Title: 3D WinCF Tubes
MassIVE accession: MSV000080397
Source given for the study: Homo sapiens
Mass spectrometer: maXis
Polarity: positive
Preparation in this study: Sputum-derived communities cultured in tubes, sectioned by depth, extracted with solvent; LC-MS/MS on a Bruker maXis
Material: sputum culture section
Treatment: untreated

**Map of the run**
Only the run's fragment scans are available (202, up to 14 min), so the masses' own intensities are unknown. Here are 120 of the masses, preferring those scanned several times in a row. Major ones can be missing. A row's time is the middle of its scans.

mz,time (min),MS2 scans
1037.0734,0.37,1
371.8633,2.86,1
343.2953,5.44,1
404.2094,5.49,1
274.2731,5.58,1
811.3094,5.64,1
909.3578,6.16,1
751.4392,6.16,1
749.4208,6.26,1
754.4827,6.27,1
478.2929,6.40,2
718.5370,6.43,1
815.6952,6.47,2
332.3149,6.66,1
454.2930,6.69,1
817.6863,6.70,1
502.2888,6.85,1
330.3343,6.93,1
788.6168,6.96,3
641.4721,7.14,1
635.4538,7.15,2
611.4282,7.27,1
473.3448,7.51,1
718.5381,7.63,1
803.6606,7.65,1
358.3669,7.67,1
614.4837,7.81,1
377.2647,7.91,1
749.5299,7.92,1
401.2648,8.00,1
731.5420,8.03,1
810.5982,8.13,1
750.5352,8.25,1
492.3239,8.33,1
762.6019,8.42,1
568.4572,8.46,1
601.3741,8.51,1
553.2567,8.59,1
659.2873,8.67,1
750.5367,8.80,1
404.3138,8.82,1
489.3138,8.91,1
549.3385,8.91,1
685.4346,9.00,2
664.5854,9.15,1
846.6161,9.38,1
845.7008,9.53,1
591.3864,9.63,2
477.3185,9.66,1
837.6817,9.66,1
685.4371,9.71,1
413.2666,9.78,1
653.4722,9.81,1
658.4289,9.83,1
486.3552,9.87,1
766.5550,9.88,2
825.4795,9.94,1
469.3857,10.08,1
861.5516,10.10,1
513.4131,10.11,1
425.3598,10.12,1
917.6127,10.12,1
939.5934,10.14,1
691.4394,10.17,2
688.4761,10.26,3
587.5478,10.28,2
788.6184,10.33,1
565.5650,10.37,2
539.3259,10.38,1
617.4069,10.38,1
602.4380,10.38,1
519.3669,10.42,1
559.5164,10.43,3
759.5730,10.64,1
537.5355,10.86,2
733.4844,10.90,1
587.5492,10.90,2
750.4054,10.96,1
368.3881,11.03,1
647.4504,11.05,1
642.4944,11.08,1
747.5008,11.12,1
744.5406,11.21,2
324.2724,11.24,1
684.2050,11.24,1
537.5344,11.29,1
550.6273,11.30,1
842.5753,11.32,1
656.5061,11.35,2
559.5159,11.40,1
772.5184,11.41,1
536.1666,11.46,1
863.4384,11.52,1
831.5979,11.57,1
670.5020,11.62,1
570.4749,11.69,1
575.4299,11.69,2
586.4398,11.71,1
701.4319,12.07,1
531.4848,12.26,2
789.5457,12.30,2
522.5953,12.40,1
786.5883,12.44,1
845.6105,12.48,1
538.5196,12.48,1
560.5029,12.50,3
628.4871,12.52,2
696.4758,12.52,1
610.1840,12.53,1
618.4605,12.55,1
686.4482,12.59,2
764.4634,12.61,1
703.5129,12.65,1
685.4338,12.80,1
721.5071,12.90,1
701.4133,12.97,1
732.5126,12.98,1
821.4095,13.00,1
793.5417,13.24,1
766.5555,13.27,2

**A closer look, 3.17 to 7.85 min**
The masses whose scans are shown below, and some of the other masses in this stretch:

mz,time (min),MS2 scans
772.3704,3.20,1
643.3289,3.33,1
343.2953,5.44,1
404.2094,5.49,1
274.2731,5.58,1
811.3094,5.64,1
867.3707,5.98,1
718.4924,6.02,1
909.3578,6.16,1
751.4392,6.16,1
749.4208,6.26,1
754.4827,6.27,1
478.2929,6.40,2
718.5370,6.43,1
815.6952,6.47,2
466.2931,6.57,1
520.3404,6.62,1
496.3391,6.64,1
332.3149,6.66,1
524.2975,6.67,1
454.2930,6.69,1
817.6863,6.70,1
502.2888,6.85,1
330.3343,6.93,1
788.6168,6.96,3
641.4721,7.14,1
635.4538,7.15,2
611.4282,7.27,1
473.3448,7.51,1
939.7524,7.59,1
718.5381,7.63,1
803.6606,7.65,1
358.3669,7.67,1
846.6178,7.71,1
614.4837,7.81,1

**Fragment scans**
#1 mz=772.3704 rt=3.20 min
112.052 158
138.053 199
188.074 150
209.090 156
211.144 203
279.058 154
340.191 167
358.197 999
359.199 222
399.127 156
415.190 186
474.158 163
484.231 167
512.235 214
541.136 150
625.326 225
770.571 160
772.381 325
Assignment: C33H54N7O14+; most likely C33H53N7O14 as [M+H]+. No structure assigned. A better scan would help confirm this. Confidence 0.84.

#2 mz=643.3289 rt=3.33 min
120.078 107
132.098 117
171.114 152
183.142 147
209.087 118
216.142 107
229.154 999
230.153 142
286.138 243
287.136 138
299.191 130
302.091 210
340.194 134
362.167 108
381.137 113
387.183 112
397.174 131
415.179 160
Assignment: C28H47N6O11+; most likely C28H46N6O11 as [M+H]+. No structure assigned. A better scan would help confirm this. Confidence 0.85.

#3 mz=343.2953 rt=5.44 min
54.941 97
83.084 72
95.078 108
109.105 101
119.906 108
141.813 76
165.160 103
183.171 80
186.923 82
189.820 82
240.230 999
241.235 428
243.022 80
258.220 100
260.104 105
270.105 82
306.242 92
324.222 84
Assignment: Fragments: 258.220 C18H28N+, 240.230 C15H30NO+, 83.084 C6H11+. The ion is C19H39N2O3+. Confidence 0.99. Likely class: Carboxylic acids and derivatives.

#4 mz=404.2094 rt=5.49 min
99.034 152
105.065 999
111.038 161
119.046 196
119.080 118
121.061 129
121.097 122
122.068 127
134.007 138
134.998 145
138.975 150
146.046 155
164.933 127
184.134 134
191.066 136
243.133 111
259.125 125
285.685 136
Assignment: Assigned ions: 184.134 C10H18NO2+, 134.998 C8H4Cl+, 105.065 C3H9N2O2+. Tentative composition C22H31ClN3O2+. Confidence 0.54.

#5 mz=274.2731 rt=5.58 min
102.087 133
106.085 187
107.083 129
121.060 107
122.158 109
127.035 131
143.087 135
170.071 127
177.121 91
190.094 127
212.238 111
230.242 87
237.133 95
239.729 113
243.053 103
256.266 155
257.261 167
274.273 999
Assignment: Tentative composition C16H36NO2+.

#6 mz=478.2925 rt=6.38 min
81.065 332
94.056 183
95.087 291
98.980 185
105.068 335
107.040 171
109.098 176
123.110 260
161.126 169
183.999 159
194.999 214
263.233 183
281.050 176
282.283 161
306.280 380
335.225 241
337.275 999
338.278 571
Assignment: Peaks explained: 338.278 C17H41NO3P+, 337.275 C21H37O3+, 306.280 C20H36NO+, 183.999 C3H7NO6P+, 105.068 C8H9+. LPE 18:2, C23H44NO7P, [M+H]+; lysophosphatidylethanolamine by its class-specific fragments. Double-bond position and branching are not determined.

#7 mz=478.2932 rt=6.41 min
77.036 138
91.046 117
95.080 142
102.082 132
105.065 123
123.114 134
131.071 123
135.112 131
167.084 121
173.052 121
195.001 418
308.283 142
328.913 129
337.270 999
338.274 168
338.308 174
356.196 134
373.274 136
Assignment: Fragments: 167.084 C13H11+, 131.071 C6H11O3+. Fragments are those of a lysophosphatidylethanolamine. Mass fits LPE 18:2, C23H44NO7P, as [M+H]+.

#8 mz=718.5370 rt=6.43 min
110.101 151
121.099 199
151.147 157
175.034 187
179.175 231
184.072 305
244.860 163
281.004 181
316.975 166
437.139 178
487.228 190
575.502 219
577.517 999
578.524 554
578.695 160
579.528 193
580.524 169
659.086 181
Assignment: Assigned ions: 578.524 C33H73NO4P+, 577.517 C37H69O4+, 575.502 C37H67O4+, 151.147 C11H19+. The ion is C39H77NO8P+.

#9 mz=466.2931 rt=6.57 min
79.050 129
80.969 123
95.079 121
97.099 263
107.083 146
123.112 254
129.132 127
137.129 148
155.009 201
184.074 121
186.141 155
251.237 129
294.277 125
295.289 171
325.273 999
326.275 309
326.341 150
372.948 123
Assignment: Peaks explained: 326.341 C21H44NO+, 325.273 C20H37O3+, 251.237 C17H31O+, 155.009 C3H8O5P+. The ion is C22H45NO7P+.

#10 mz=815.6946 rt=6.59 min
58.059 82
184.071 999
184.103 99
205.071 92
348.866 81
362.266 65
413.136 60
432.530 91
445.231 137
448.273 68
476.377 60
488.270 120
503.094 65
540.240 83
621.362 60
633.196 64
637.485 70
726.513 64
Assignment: Probably SM 42:1;O2, C47H95N2O6P, as [M+H]+. Confidence 0.74.

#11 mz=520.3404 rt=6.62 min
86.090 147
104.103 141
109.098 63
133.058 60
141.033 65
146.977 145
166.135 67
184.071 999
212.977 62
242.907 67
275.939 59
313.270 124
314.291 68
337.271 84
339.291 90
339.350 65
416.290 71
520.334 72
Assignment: Assigned ions: 337.271 C21H37O3+, 313.270 C19H37O3+. The ion is C26H51NO7P+.

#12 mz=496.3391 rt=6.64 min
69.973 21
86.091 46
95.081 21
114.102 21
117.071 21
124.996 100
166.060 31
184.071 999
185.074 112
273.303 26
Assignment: The ion is C24H51NO7P+. A better scan would help confirm this.

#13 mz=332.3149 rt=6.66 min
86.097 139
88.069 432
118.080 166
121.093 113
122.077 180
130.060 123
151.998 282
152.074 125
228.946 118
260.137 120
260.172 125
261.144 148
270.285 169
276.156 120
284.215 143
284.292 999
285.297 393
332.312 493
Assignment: Fragments: 284.292 C18H38NO+, 86.097 C5H12N+. Tentative composition C19H42NO3+. Much of the strong signal is not assigned to this ion.

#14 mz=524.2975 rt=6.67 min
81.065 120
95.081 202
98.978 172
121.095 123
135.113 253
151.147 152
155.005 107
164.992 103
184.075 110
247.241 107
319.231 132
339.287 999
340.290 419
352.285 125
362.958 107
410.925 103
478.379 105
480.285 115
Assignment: Fragment formulas: 352.285 C21H38NO3+, 339.287 C21H39O3+, 151.147 C11H19+. C24H47NO9P+; most likely C24H46NO9P as [M+H]+. No structure assigned. Confidence 0.74. Likely class: Glycerophospholipids.

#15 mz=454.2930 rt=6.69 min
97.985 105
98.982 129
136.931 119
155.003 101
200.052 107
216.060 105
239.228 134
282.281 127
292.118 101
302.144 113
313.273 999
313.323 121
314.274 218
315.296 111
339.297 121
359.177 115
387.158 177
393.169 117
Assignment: [M+H]+ of LPE 16:0, C21H44NO7P (rule-based lipid annotation).

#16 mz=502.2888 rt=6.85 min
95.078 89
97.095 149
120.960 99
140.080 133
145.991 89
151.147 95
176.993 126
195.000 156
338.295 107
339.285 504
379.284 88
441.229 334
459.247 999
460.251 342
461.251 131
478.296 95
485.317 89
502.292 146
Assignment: Tentatively the lipid LPE 18:1 (C23H46NO7P, [M+Na]+). Confidence 0.64.

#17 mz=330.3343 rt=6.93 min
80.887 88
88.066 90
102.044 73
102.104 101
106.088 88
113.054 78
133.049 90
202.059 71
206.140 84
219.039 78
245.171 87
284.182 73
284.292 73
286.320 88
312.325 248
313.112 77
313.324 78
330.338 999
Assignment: The ion is C20H44NO2+. A better scan would help confirm this.

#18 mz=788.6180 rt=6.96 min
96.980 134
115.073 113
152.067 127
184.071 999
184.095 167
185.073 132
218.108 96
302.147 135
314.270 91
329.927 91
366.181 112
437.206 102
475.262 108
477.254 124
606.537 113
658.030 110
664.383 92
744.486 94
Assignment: Fragments: 366.181 C19H29NO4P+, 314.270 C18H36NO3+, 184.095 C9H14NO3+. [M+H]+ of PC 36:1, C44H86NO8P (rule-based lipid annotation).

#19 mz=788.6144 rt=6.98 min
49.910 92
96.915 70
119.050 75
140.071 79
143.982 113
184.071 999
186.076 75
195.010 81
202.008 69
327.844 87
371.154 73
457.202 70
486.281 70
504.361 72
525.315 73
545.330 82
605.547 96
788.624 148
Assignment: Peaks explained: 605.547 C39H73O4+, 140.071 C7H10NO2+, 119.050 C8H7O+. Level 3: PC 36:1 | C44H86NO8P | [M+H]+.

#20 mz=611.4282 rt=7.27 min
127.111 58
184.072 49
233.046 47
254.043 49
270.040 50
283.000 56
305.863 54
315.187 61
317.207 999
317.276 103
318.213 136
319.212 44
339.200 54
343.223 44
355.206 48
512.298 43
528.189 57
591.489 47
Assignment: Tentative composition C36H60NaO6+. A better scan would help confirm this. Confidence 0.72.

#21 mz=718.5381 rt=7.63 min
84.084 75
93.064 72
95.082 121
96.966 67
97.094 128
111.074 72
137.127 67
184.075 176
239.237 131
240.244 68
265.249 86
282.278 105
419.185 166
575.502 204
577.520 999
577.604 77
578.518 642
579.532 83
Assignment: Assigned ions: 577.520 C37H69O4+, 575.502 C37H67O4+. The ion is C39H77NO8P+. Confidence 1.00. Likely class: Glycerophospholipids.

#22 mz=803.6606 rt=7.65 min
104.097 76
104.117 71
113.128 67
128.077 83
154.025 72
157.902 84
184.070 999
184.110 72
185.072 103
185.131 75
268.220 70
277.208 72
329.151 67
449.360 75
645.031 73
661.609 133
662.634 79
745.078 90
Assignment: Tentative composition C45H92N2O7P+.

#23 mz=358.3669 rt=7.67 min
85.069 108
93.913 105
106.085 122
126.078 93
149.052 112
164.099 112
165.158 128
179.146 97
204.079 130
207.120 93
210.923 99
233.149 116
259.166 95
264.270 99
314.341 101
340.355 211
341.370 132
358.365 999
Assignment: Peaks explained: 340.355 C22H46NO+, 314.341 C20H44NO+, 106.085 C4H12NO2+. Tentative composition C22H48NO2+.

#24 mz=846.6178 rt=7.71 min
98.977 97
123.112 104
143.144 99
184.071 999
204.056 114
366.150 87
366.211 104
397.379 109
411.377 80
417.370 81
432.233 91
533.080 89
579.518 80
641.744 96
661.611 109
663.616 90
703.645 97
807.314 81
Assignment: Fragment formulas: 703.645 C42H87O7+, 661.611 C43H81O4+, 397.379 C29H49+. Probably PS 40:1, C46H88NO10P, as [M+H]+. Confidence 0.74.

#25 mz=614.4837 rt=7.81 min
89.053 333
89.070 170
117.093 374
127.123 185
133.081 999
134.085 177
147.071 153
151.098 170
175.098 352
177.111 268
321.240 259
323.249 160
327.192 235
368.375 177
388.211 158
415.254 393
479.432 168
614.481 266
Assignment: Tentative composition C31H68NO10+. A better scan would help confirm this. Much of the strong signal is not assigned to this ion.

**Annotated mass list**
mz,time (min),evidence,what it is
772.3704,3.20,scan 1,probably C33H53N7O14 [M+H]+
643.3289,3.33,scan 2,probably C28H46N6O11 [M+H]+
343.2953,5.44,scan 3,C19H39N2O3+
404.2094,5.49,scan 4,tentatively C22H31ClN3O2+
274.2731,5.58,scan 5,tentatively C16H36NO2+
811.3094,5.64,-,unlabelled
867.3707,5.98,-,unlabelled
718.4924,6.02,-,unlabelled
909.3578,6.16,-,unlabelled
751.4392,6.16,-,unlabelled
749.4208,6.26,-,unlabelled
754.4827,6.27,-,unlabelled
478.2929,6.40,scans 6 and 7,"LPE 18:2, C23H44NO7P [M+H]+"
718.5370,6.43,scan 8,probably C39H77NO8P+
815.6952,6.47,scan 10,"likely SM 42:1;O2, C47H95N2O6P [M+H]+"
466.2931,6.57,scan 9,probably C22H45NO7P+
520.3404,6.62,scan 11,probably C26H51NO7P+
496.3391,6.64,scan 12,probably C24H51NO7P+
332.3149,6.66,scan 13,tentatively C19H42NO3+ (the spectrum may be mixed)
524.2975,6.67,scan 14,probably C24H46NO9P [M+H]+
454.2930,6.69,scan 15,"LPE 16:0, C21H44NO7P [M+H]+"
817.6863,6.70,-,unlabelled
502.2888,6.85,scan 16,"tentatively LPE 18:1, C23H46NO7P [M+Na]+"
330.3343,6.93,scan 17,probably C20H44NO2+
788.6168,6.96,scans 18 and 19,"PC 36:1, C44H86NO8P [M+H]+"
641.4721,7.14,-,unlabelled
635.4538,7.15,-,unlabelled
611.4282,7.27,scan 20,tentatively C36H60NaO6+
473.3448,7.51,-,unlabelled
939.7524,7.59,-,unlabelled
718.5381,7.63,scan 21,C39H77NO8P+
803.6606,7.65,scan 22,tentatively C45H92N2O7P+
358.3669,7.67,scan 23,tentatively C22H48NO2+
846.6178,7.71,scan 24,"likely PS 40:1, C46H88NO10P [M+H]+"
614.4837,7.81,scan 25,tentatively C31H68NO10+ (the spectrum may be mixed)